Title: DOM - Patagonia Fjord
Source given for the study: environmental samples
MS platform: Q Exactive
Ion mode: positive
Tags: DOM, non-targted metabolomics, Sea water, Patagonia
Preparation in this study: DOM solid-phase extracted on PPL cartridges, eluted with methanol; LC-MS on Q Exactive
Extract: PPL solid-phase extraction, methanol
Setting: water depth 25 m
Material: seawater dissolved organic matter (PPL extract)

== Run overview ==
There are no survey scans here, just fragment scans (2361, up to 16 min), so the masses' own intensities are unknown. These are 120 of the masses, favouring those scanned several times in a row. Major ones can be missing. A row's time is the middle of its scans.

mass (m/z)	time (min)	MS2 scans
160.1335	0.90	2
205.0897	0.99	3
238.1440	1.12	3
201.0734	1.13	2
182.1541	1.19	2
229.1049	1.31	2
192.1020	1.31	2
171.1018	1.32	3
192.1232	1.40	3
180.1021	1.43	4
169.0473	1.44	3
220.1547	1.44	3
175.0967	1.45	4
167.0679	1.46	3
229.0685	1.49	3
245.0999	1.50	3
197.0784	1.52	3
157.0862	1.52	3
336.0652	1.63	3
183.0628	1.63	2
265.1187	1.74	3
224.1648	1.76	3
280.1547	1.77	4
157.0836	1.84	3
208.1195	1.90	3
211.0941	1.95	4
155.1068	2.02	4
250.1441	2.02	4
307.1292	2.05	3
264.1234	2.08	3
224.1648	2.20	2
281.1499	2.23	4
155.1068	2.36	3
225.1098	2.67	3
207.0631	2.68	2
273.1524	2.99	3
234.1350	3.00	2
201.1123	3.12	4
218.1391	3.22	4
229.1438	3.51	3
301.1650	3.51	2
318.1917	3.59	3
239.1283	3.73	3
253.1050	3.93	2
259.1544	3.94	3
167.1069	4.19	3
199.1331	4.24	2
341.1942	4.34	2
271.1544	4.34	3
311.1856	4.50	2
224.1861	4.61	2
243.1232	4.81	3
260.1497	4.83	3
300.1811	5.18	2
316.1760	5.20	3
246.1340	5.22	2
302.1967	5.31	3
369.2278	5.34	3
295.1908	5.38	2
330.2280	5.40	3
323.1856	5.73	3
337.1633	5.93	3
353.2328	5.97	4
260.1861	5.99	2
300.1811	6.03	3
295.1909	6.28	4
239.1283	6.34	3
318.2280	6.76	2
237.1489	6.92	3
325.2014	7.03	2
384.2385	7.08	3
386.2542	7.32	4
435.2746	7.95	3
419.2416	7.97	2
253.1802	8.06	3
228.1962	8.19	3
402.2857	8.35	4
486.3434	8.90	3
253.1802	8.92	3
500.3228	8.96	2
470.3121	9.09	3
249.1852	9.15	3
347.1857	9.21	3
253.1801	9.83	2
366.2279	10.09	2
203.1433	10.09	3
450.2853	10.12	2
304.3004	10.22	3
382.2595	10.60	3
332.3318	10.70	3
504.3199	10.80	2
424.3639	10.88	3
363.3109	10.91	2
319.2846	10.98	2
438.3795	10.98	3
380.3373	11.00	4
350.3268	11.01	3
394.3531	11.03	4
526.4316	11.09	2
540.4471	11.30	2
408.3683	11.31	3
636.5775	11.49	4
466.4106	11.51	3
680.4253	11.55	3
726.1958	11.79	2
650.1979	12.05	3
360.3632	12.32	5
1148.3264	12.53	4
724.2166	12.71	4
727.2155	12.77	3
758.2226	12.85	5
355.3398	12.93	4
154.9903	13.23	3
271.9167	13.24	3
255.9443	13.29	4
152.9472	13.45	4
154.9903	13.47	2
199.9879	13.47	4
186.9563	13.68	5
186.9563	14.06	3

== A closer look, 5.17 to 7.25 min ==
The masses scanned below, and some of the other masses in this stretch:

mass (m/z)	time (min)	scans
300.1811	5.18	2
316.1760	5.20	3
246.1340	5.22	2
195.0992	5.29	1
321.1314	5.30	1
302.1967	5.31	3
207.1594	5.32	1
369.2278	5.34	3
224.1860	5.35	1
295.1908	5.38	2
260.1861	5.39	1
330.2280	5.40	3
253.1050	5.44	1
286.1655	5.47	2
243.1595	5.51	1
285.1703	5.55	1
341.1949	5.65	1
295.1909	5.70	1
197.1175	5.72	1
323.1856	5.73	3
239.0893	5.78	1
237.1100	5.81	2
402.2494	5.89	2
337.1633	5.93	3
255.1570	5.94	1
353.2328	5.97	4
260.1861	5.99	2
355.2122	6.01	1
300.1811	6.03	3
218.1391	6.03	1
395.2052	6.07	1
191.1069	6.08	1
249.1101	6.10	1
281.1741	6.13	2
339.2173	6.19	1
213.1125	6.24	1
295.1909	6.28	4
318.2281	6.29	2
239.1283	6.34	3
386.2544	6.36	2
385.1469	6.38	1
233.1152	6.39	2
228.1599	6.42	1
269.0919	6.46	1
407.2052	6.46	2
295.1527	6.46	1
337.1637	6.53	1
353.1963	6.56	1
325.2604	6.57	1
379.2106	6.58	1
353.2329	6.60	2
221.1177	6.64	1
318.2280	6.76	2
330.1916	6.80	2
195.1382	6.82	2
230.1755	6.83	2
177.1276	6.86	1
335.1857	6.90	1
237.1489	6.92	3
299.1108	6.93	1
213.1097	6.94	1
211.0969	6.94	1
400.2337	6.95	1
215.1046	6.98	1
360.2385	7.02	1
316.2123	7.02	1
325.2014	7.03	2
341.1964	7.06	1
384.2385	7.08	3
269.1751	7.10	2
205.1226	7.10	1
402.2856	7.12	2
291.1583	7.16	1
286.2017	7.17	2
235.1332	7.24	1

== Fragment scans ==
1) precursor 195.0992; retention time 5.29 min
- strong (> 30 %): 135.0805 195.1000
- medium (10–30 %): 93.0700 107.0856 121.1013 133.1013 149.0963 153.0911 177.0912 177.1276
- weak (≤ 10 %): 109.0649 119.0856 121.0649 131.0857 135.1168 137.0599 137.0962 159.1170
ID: Ion formula probably C9H16NaO3+. (p = 0.59).
Fragment ions: 93.0700 C7H9+ | 107.0856 C8H11+ | 109.0649 C7H9O+ | 119.0856 C9H11+ | 121.0649 C8H9O+ | 137.0962 C9H13O+ | 153.0911 C9H13O2+ | 195.1000 C9H16NaO3+ (precursor)

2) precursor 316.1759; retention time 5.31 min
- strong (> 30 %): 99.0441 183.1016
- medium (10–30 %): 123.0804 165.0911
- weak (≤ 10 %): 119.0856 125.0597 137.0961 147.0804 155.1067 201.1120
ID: Composition C15H26NO6+; not identified further. (p = 1.00).
Fragment ions: 99.0441 C5H7O2+ | 119.0856 C9H11+ | 147.0804 C10H11O+ | 155.1067 C9H15O2+ | 165.0911 C10H13O2+ | 183.1016 C10H15O3+

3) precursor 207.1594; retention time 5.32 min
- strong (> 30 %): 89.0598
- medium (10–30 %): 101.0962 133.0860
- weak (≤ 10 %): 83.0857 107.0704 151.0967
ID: Best structure, with high confidence: Triethylene glycol monobutyl ether, CCCCOCCOCCOCCO (C10H22O4, [M+H]+). (p = 0.98). Likely class: Organooxygen compounds.
Fragment ions: 83.0857 C6H11+ | 89.0598 C4H9O2+ from *CCOCCO | 101.0962 C6H13O+ from *CCOCCCC | 151.0967 C6H15O4+ from *OCCOCCOCCO
Ranked candidates for C10H22O4 [M+H]+: Triethylene glycol monobutyl ether, CCCCOCCOCCOCCO 98% | other 2%

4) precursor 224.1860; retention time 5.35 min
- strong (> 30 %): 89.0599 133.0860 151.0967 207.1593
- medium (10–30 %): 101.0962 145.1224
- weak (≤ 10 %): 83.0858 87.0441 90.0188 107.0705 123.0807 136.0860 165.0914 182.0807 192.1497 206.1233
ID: Elutes with scan 3, and together they fit one molecule, C10H22O4, as [M+H]+ there and [M+NH4]+ here. Best structure, with high confidence: Triethylene glycol monobutyl ether, CCCCOCCOCCOCCO (C10H22O4, [M+NH4]+). (p = 0.93). Likely class: Organooxygen compounds.
Fragment ions: 83.0858 C6H11+ | 87.0441 C4H7O2+ | 89.0599 C4H9O2+ from *CCOCCO | 101.0962 C6H13O+ from *CCOCCCC | 145.1224 C8H17O2+ from *CCOCCOCCCC | 151.0967 C6H15O4+ from *OCCOCCOCCO | 207.1593 C10H23O4+ (loss of NH3)
Ranked candidates for C10H22O4 [M+NH4]+: Triethylene glycol monobutyl ether, CCCCOCCOCCOCCO 93% | other 7%

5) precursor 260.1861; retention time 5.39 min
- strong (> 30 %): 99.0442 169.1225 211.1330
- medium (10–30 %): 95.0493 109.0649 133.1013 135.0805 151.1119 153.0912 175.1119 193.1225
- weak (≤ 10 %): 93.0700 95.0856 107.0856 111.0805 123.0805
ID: Composition C13H26NO4+; not identified further. (p = 1.00).
Fragment ions: 93.0700 C7H9+ | 95.0493 C6H7O+ | 95.0856 C7H11+ | 99.0442 C5H7O2+ | 109.0649 C7H9O+ | 111.0805 C7H11O+ | 151.1119 C10H15O+ | 169.1225 C10H17O2+ (loss of C3H9NO2) | 175.1119 C12H15O+ | 193.1225 C12H17O2+ | 211.1330 C12H19O3+

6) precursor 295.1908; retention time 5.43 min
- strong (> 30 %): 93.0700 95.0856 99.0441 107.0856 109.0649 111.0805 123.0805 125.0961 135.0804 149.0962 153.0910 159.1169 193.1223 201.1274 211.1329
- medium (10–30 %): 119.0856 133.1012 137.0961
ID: Composition C17H27O4+; not identified further. (p = 1.00).
Fragment ions: 93.0700 C7H9+ | 95.0856 C7H11+ | 99.0441 C5H7O2+ | 107.0856 C8H11+ | 109.0649 C7H9O+ | 111.0805 C7H11O+ | 119.0856 C9H11+ | 125.0961 C8H13O+ | 137.0961 C9H13O+ | 153.0910 C9H13O2+ | 159.1169 C12H15+ | 193.1223 C12H17O2+ | 201.1274 C14H17O+ | 211.1329 C12H19O3+ (loss of C5H8O)

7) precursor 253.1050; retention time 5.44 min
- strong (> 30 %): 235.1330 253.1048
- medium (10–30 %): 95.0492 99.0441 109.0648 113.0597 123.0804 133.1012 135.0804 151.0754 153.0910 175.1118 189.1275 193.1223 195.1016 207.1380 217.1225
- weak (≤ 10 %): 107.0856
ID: Ion formula probably C11H18NaO5+. The call may need more than this one scan. (p = 0.68).
Fragment ions: 95.0492 C6H7O+ | 99.0441 C5H7O2+ | 107.0856 C8H11+ | 109.0648 C7H9O+ | 113.0597 C6H9O2+ | 151.0754 C9H11O2+ | 153.0910 C9H13O2+ | 195.1016 C11H15O3+ | 253.1048 C11H18NaO5+ (precursor)

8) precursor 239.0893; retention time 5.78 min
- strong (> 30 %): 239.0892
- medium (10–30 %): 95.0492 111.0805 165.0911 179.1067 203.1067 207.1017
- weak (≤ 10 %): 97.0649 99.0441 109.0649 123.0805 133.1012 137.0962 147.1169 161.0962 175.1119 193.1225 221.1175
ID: C10H16NaO5+; most likely C10H16O5 as [M+Na]+. No structure assigned. This ion alone may not settle the call. (p = 0.85).
Fragment ions: 95.0492 C6H7O+ | 97.0649 C6H9O+ | 99.0441 C5H7O2+ | 109.0649 C7H9O+ | 111.0805 C7H11O+ | 137.0962 C9H13O+ | 165.0911 C10H13O2+ | 239.0892 C10H16NaO5+ (precursor)

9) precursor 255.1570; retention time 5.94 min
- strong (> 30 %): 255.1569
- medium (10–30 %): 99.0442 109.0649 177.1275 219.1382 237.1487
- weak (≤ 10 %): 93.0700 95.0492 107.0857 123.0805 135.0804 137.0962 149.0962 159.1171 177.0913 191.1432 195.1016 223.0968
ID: Ion formula probably C12H24NaO4+. This ion alone may not settle the call. (p = 0.81).
Fragment ions: 93.0700 C7H9+ | 95.0492 C6H7O+ | 99.0442 C5H7O2+ | 107.0857 C8H11+ | 109.0649 C7H9O+ | 137.0962 C9H13O+ | 159.1171 C12H15+ | 177.1275 C12H17O+ | 255.1569 C12H24NaO4+ (precursor)

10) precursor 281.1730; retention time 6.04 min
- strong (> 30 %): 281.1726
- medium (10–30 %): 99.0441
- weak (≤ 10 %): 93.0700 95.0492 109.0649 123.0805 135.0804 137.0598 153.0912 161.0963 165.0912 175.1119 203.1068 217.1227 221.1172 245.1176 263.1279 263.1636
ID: Ion formula probably C14H26NaO4+. The call may need more than this one scan. (p = 0.55).
Fragment ions: 93.0700 C7H9+ | 95.0492 C6H7O+ | 99.0441 C5H7O2+ | 109.0649 C7H9O+ | 137.0598 C8H9O2+ | 153.0912 C9H13O2+ | 161.0963 C11H13O+ | 175.1119 C12H15O+ | 281.1726 C14H26NaO4+ (precursor)

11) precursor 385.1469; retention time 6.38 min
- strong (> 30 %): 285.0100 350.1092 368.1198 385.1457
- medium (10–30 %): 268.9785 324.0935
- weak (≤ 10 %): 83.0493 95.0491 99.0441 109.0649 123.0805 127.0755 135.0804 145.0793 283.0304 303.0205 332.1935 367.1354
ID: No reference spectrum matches. Formula: undetermined. Neutral losses: NH3 to 368.1198, H2O + NH3 to 350.1092. By mass alone: 127.0755 C7H11O2+, 99.0441 C5H7O2+.

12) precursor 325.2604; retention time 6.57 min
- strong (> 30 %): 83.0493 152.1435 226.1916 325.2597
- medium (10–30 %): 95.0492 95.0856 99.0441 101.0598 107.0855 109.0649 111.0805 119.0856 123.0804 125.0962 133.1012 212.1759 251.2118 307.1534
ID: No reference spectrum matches. Candidate ion formulas, none certain: C17H33N4O2+ 0.47. By mass alone: 152.1435 C10H18N+, 125.0962 C8H13O+, 119.0856 C9H11+, 111.0805 C7H11O+, 109.0649 C7H9O+, 107.0855 C8H11+, 101.0598 C5H9O2+, 99.0441 C5H7O2+, 95.0856 C7H11+, 95.0492 C6H7O+, 83.0493 C5H7O+.

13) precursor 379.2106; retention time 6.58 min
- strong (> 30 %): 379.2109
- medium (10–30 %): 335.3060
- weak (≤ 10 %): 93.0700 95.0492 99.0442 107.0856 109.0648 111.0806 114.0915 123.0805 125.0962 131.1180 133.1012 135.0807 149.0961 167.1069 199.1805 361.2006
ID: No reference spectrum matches. Formula: undetermined. Neutral losses: H2O to 361.2006. By mass alone: 167.1069 C10H15O2+, 131.1180 C6H15N2O+, 125.0962 C8H13O+, 114.0915 C6H12NO+, 111.0806 C7H11O+, 109.0648 C7H9O+, 107.0856 C8H11+, 99.0442 C5H7O2+, 95.0492 C6H7O+, 93.0700 C7H9+.

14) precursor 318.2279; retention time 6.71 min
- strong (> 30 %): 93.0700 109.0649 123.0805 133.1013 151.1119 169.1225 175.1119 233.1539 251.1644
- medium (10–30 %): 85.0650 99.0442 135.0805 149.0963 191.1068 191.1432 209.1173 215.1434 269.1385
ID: C16H32NO5+; most likely C16H28O5 as [M+NH4]+. No structure assigned. (p = 0.90).
Fragment ions: 85.0650 C5H9O+ | 93.0700 C7H9+ | 99.0442 C5H7O2+ | 109.0649 C7H9O+ | 151.1119 C10H15O+ | 169.1225 C10H17O2+ | 191.1432 C13H19O+ | 215.1434 C15H19O+ | 233.1539 C15H21O2+ | 251.1644 C15H23O3+

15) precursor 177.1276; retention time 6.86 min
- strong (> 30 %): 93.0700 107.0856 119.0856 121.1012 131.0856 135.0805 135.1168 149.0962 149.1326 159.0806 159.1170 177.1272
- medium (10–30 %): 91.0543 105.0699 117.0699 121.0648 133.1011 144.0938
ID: Composition C12H17O+; not identified further. (p = 1.00).
Fragment ions: 91.0543 C7H7+ (loss of C5H10O) | 93.0700 C7H9+ (loss of C5H8O) | 105.0699 C8H9+ (loss of C4H8O) | 107.0856 C8H11+ (loss of C4H6O) | 117.0699 C9H9+ (loss of C3H8O) | 119.0856 C9H11+ (loss of C3H6O) | 121.0648 C8H9O+ (loss of C4H8) | 131.0856 C10H11+ (loss of C2H6O) | 135.1168 C10H15+ (loss of C2H2O) | 144.0938 C11H12+• | 149.1326 C11H17+ (loss of CO) | 159.1170 C12H15+ (loss of H2O) | 177.1272 C12H17O+ (precursor)

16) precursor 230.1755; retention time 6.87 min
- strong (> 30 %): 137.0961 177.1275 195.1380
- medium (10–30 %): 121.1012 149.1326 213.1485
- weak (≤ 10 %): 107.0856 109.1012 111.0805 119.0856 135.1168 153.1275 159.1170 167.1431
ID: Level 3: related to the [M+NH4]+ ion of 2-((1S)-1-Hydroxypentyl)-4-methoxy-2,3-dihydropyran-6-one, CCCCC(O)C1CC(OC)=CC(=O)O1, with +CH2 -O (-1.9793 Da). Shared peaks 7, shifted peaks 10. Formula C12H20O3, [M+NH4]+. The scaffold is a hypothesis.
Fragment ions: 107.0856 C8H11+ | 109.1012 C8H13+ | 111.0805 C7H11O+ | 119.0856 C9H11+ | 135.1168 C10H15+ | 137.0961 C9H13O+ | 149.1326 C11H17+ | 153.1275 C10H17O+ (loss of C2H7NO2) | 167.1431 C11H19O+ (loss of CH5NO2) | 177.1275 C12H17O+ (loss of 2 H2O + NH3) | 195.1380 C12H19O2+ (loss of H2O + NH3) | 213.1485 C12H21O3+ (loss of NH3)

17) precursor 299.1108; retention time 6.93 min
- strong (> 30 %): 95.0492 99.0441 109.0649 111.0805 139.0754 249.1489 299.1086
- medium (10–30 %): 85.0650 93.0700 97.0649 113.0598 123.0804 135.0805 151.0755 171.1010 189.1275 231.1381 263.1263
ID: Ion formula probably C12H20NaO7+. This ion alone may not settle the call. (p = 0.75).
Fragment ions: 85.0650 C5H9O+ | 93.0700 C7H9+ | 95.0492 C6H7O+ | 97.0649 C6H9O+ | 99.0441 C5H7O2+ | 109.0649 C7H9O+ | 111.0805 C7H11O+ | 113.0598 C6H9O2+ | 139.0754 C8H11O2+ | 151.0755 C9H11O2+ | 171.1010 C9H15O3+ | 299.1086 C12H20NaO7+ (precursor)

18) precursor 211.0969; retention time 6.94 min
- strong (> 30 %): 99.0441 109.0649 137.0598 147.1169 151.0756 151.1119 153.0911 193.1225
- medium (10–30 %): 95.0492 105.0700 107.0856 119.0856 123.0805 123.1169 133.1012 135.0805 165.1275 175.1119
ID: Composition C11H15O4+; not identified further. (p = 0.99).
Fragment ions: 95.0492 C6H7O+ | 99.0441 C5H7O2+ | 105.0700 C8H9+ | 107.0856 C8H11+ | 109.0649 C7H9O+ | 119.0856 C9H11+ (loss of C2H4O4) | 123.1169 C9H15+ (loss of C2O4) | 137.0598 C8H9O2+ (loss of C3H6O2) | 151.0756 C9H11O2+ (loss of C2H4O2) | 153.0911 C9H13O2+ (loss of C2H2O2)

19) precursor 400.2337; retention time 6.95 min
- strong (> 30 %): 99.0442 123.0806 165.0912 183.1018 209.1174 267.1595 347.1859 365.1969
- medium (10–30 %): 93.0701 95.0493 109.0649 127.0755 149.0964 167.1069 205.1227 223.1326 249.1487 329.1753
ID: C20H34NO7+; most likely C20H30O7 as [M+NH4]+. No structure assigned. (p = 0.98).
Fragment ions: 93.0701 C7H9+ | 95.0493 C6H7O+ | 99.0442 C5H7O2+ | 109.0649 C7H9O+ | 127.0755 C7H11O2+ | 165.0912 C10H13O2+ | 167.1069 C10H15O2+ | 183.1018 C10H15O3+ | 205.1227 C13H17O2+ | 209.1174 C12H17O3+ | 223.1326 C13H19O3+ | 249.1487 C15H21O3+ | 267.1595 C15H23O4+ | 329.1753 C20H25O4+ | 347.1859 C20H27O5+ (loss of 2 H2O + NH3) | 365.1969 C20H29O6+ (loss of H2O + NH3)

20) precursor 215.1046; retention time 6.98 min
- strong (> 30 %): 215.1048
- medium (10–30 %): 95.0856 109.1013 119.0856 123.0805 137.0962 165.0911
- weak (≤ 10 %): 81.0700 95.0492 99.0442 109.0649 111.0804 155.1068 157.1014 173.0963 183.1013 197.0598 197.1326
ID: Composition C12H16NaO2+; not identified further. This ion alone may not settle the call. (p = 0.98).
Fragment ions: 81.0700 C6H9+ | 95.0492 C6H7O+ | 95.0856 C7H11+ | 99.0442 C5H7O2+ | 109.0649 C7H9O+ | 109.1013 C8H13+ | 111.0804 C7H11O+ | 119.0856 C9H11+ (loss of C3H5NaO2) | 137.0962 C9H13O+ (loss of C3H3NaO) | 155.1068 C9H15O2+ (loss of C3HNa) | 157.1014 C12H13+ | 165.0911 C10H13O2+ (loss of C2H3Na) | 173.0963 C12H13O+ | 215.1048 C12H16NaO2+ (precursor)

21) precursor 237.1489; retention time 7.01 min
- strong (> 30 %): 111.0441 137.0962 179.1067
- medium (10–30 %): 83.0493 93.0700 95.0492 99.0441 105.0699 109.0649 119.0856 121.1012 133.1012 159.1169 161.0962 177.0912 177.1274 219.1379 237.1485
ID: C14H21O3+; most likely C14H20O3 as [M+H]+. No structure assigned. (p = 0.88).
Fragment ions: 83.0493 C5H7O+ | 93.0700 C7H9+ | 95.0492 C6H7O+ | 99.0441 C5H7O2+ | 105.0699 C8H9+ | 109.0649 C7H9O+ | 111.0441 C6H7O2+ | 119.0856 C9H11+ | 137.0962 C9H13O+ | 159.1169 C12H15+ (loss of C2H6O3) | 161.0962 C11H13O+ (loss of C3H8O2) | 177.0912 C11H13O2+ (loss of C3H8O) | 177.1274 C12H17O+ (loss of C2H4O2) | 179.1067 C11H15O2+ (loss of C3H6O) | 219.1379 C14H19O2+ (loss of H2O) | 237.1485 C14H21O3+ (precursor)

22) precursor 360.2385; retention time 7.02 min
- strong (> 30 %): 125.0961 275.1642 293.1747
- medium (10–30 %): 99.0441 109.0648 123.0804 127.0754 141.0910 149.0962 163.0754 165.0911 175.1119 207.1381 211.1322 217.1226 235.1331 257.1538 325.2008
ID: C18H34NO6+; most likely C18H30O6 as [M+NH4]+. No structure assigned. (p = 0.99).
Fragment ions: 99.0441 C5H7O2+ | 109.0648 C7H9O+ | 125.0961 C8H13O+ | 127.0754 C7H11O2+ | 141.0910 C8H13O2+ | 163.0754 C10H11O2+ | 165.0911 C10H13O2+ | 175.1119 C12H15O+ | 211.1322 C12H19O3+ | 257.1538 C17H21O2+ | 275.1642 C17H23O3+ | 293.1747 C17H25O4+ | 325.2008 C18H29O5+ (loss of H2O + NH3)

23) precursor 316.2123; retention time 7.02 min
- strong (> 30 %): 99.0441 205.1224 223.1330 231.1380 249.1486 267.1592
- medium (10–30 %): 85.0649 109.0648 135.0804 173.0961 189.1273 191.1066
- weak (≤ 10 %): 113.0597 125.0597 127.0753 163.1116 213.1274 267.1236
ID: C16H30NO5+; most likely C16H26O5 as [M+NH4]+. No structure assigned. (p = 0.98).
Fragment ions: 85.0649 C5H9O+ | 99.0441 C5H7O2+ | 109.0648 C7H9O+ | 113.0597 C6H9O2+ | 125.0597 C7H9O2+ | 127.0753 C7H11O2+ | 163.1116 C11H15O+ | 173.0961 C12H13O+ | 189.1273 C13H17O+ | 205.1224 C13H17O2+ | 213.1274 C15H17O+ | 223.1330 C13H19O3+ | 231.1380 C15H19O2+ | 249.1486 C15H21O3+ | 267.1592 C15H23O4+

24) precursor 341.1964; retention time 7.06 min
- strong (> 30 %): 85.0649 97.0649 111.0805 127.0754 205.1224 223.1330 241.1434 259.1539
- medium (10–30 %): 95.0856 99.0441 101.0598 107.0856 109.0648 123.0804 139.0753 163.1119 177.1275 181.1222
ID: Composition C18H29O6+; not identified further. (p = 0.98).
Fragment ions: 85.0649 C5H9O+ | 95.0856 C7H11+ | 97.0649 C6H9O+ | 99.0441 C5H7O2+ | 101.0598 C5H9O2+ | 107.0856 C8H11+ | 109.0648 C7H9O+ | 111.0805 C7H11O+ | 127.0754 C7H11O2+ | 139.0753 C8H11O2+ | 163.1119 C11H15O+ | 177.1275 C12H17O+ | 181.1222 C11H17O2+ | 205.1224 C13H17O2+ | 223.1330 C13H19O3+ | 241.1434 C13H21O4+ | 259.1539 C13H23O5+ (loss of C5H6O)

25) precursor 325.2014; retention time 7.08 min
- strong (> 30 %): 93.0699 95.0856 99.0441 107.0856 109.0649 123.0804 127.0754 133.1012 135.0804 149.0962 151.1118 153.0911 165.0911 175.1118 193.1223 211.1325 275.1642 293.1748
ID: Elutes with scan 22, and together they fit one molecule, C18H30O6, as [M+NH4]+ there and [M+H-H2O]+ here. The ion is then C18H29O5+.
Fragment ions: 93.0699 C7H9+ | 95.0856 C7H11+ | 99.0441 C5H7O2+ | 107.0856 C8H11+ | 109.0649 C7H9O+ | 127.0754 C7H11O2+ | 151.1118 C10H15O+ | 153.0911 C9H13O2+ | 165.0911 C10H13O2+ | 175.1118 C12H15O+ | 193.1223 C12H17O2+ | 211.1325 C12H19O3+ | 275.1642 C17H23O3+ | 293.1748 C17H25O4+ (loss of CH4O)

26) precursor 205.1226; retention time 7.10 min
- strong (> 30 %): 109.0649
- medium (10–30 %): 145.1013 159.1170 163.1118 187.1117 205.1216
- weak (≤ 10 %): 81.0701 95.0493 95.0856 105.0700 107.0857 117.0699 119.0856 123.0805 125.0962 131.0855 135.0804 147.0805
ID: Composition C13H17O2+; not identified further. (p = 1.00).
Fragment ions: 81.0701 C6H9+ | 95.0493 C6H7O+ | 95.0856 C7H11+ | 105.0700 C8H9+ | 107.0857 C8H11+ (loss of C5H6O2) | 109.0649 C7H9O+ (loss of C6H8O) | 117.0699 C9H9+ (loss of C4H8O2) | 119.0856 C9H11+ (loss of C4H6O2) | 125.0962 C8H13O+ (loss of C5H4O) | 131.0855 C10H11+ (loss of C3H6O2) | 145.1013 C11H13+ (loss of C2H4O2) | 147.0805 C10H11O+ (loss of C3H6O) | 159.1170 C12H15+ (loss of CH2O2) | 163.1118 C11H15O+ (loss of C2H2O) | 187.1117 C13H15O+ (loss of H2O) | 205.1216 C13H17O2+ (precursor)

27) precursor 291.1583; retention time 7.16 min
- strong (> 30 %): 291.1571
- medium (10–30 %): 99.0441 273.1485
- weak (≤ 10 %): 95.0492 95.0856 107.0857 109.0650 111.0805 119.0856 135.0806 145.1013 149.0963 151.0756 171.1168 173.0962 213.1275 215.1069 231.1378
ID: C15H24NaO4+; most likely C15H24O4 as [M+Na]+. No structure assigned. (p = 0.96).
Fragment ions: 95.0492 C6H7O+ | 95.0856 C7H11+ | 99.0441 C5H7O2+ | 107.0857 C8H11+ | 109.0650 C7H9O+ | 111.0805 C7H11O+ | 119.0856 C9H11+ | 145.1013 C11H13+ | 151.0756 C9H11O2+ | 171.1168 C13H15+ | 173.0962 C12H13O+ | 213.1275 C15H17O+ | 231.1378 C15H19O2+ | 291.1571 C15H24NaO4+ (precursor)

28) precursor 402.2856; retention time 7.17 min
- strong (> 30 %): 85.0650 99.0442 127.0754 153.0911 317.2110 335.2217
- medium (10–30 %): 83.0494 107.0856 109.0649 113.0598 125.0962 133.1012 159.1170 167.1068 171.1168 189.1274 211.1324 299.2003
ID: C21H40NO6+; most likely C21H36O6 as [M+NH4]+. No structure assigned. (p = 0.95).
Fragment ions: 83.0494 C5H7O+ | 85.0650 C5H9O+ | 99.0442 C5H7O2+ | 107.0856 C8H11+ | 109.0649 C7H9O+ | 113.0598 C6H9O2+ | 125.0962 C8H13O+ | 127.0754 C7H11O2+ | 153.0911 C9H13O2+ | 159.1170 C12H15+ | 167.1068 C10H15O2+ | 171.1168 C13H15+ | 189.1274 C13H17O+ | 211.1324 C12H19O3+ | 299.2003 C20H27O2+ | 317.2110 C20H29O3+ | 335.2217 C20H31O4+

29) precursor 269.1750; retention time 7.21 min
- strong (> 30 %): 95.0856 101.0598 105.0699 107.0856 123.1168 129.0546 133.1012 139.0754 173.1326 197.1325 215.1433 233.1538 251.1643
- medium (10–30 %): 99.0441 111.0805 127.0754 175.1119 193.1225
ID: Composition C15H25O4+; not identified further. (p = 1.00).
Fragment ions: 95.0856 C7H11+ | 99.0441 C5H7O2+ | 101.0598 C5H9O2+ | 105.0699 C8H9+ | 107.0856 C8H11+ | 111.0805 C7H11O+ | 123.1168 C9H15+ | 127.0754 C7H11O2+ | 129.0546 C6H9O3+ | 139.0754 C8H11O2+ | 173.1326 C13H17+ | 175.1119 C12H15O+ | 193.1225 C12H17O2+ (loss of C3H8O2) | 197.1325 C15H17+ | 215.1433 C15H19O+ (loss of 3 H2O) | 233.1538 C15H21O2+ (loss of 2 H2O) | 251.1643 C15H23O3+ (loss of H2O)

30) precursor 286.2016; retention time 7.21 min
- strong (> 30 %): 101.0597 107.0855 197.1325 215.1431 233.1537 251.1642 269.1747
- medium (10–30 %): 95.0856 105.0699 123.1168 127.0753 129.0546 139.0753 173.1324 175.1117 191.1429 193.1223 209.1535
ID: C15H28NO4+; most likely C15H24O4 as [M+NH4]+. No structure assigned. (p = 0.98).
Fragment ions: 95.0856 C7H11+ | 101.0597 C5H9O2+ | 105.0699 C8H9+ | 107.0855 C8H11+ | 123.1168 C9H15+ | 127.0753 C7H11O2+ | 129.0546 C6H9O3+ | 139.0753 C8H11O2+ | 173.1324 C13H17+ | 175.1117 C12H15O+ | 191.1429 C13H19O+ | 193.1223 C12H17O2+ | 197.1325 C15H17+ | 209.1535 C13H21O2+ (loss of C2H7NO2) | 215.1431 C15H19O+ | 233.1537 C15H21O2+ (loss of 2 H2O + NH3) | 251.1642 C15H23O3+ (loss of H2O + NH3) | 269.1747 C15H25O4+ (loss of NH3)

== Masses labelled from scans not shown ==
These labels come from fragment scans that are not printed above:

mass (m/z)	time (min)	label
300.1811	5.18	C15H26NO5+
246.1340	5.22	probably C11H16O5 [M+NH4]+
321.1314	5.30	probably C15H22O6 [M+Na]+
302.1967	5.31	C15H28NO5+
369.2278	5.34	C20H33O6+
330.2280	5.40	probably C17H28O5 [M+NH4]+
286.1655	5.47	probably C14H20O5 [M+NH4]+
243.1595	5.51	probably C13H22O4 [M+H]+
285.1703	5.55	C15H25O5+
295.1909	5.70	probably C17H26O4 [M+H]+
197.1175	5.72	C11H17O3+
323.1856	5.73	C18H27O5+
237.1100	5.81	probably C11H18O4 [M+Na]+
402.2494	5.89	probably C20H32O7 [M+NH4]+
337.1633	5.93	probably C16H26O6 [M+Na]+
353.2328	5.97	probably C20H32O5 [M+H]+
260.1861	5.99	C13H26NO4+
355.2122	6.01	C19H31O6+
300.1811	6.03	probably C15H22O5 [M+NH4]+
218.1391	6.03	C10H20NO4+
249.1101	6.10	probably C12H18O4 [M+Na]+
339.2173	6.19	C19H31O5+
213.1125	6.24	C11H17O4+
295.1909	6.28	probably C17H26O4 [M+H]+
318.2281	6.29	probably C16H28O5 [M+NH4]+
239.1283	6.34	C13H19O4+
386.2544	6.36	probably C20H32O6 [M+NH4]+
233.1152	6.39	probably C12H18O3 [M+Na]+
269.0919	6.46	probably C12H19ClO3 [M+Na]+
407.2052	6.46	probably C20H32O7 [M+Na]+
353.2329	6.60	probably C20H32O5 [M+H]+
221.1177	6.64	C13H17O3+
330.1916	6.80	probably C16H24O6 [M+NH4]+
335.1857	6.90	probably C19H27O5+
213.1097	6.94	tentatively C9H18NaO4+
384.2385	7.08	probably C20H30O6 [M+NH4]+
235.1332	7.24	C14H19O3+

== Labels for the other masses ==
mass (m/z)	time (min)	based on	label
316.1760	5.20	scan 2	C15H26NO6+
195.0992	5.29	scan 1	tentatively C9H16NaO3+
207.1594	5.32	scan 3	Triethylene glycol monobutyl ether, C10H22O4 [M+H]+, usually a lab contaminant
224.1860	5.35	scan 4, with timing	probably [M+NH4]+ of the molecule that gives 207.1594 (Triethylene glycol monobutyl ether), usually a lab contaminant
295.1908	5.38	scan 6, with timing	probably [M+H-H2O]+ of the molecule that gives 330.2280 (C17H28O5)
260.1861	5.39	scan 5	C13H26NO4+
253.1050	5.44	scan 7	tentatively C11H18NaO5+
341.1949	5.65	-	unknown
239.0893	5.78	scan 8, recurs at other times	probably C10H16O5 [M+Na]+ (perhaps background, or a peak's tail)
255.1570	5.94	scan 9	tentatively C12H24NaO4+
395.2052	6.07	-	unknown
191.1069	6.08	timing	probably [M+H-2H2O]+ of the molecule that gives 249.1101 (C12H18O4)
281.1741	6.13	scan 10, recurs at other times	tentatively C14H26NaO4+ (perhaps background, or a peak's tail)
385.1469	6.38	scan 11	unknown
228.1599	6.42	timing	probably [M+NH4]+ of the molecule that gives 233.1152 (C12H18O3)
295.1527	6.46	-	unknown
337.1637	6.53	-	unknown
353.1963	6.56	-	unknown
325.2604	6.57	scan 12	unknown
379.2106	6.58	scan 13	unknown
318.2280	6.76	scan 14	probably C16H28O5 [M+NH4]+
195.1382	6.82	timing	probably [M+H-H2O]+ of the molecule that gives 230.1755 (C12H20O3)
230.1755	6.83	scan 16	probably C12H20O3 [M+NH4]+
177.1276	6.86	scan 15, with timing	probably [M+H-2H2O]+ of the molecule that gives 230.1755 (C12H20O3)
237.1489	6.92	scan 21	probably C14H20O3 [M+H]+
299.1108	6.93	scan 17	tentatively C12H20NaO7+
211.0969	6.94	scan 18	C11H15O4+
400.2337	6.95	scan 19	probably C20H30O7 [M+NH4]+
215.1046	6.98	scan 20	probably C12H16NaO2+
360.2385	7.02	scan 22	probably C18H30O6 [M+NH4]+
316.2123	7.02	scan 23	probably C16H26O5 [M+NH4]+
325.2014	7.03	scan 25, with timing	probably [M+H-H2O]+ of the molecule that gives 360.2385 (C18H30O6)
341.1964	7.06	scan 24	C18H29O6+
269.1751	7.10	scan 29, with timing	probably [M+H]+ of the molecule that gives 286.2017 (C15H24O4)
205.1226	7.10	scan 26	C13H17O2+
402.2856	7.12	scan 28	probably C21H36O6 [M+NH4]+
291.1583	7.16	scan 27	probably C15H24O4 [M+Na]+
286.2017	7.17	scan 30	probably C15H24O4 [M+NH4]+

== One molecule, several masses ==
- At 5.32 min, 2 masses probably come from one molecule, Triethylene glycol monobutyl ether (C10H22O4), usually a lab contaminant: 207.1594 [M+H]+ and 224.1860 [M+NH4]+.
- At 5.40 min, 2 masses probably come from one molecule, C17H28O5: 330.2280 [M+NH4]+ and 295.1908 [M+H-H2O]+.
- At 6.10 min, 2 masses probably come from one molecule, C12H18O4: 249.1101 [M+Na]+ and 191.1069 [M+H-2H2O]+.
- At 6.39 min, 2 masses probably come from one molecule, C12H18O3: 233.1152 [M+Na]+ and 228.1599 [M+NH4]+.
- At 6.83 min, 3 masses probably come from one molecule, C12H20O3: 230.1755 [M+NH4]+, 195.1382 [M+H-H2O]+ and 177.1276 [M+H-2H2O]+.
- At 7.02 min, 2 masses probably come from one molecule, C18H30O6: 360.2385 [M+NH4]+ and 325.2014 [M+H-H2O]+.
- At 7.17 min, 2 masses probably come from one molecule, C15H24O4: 286.2017 [M+NH4]+ and 269.1751 [M+H]+.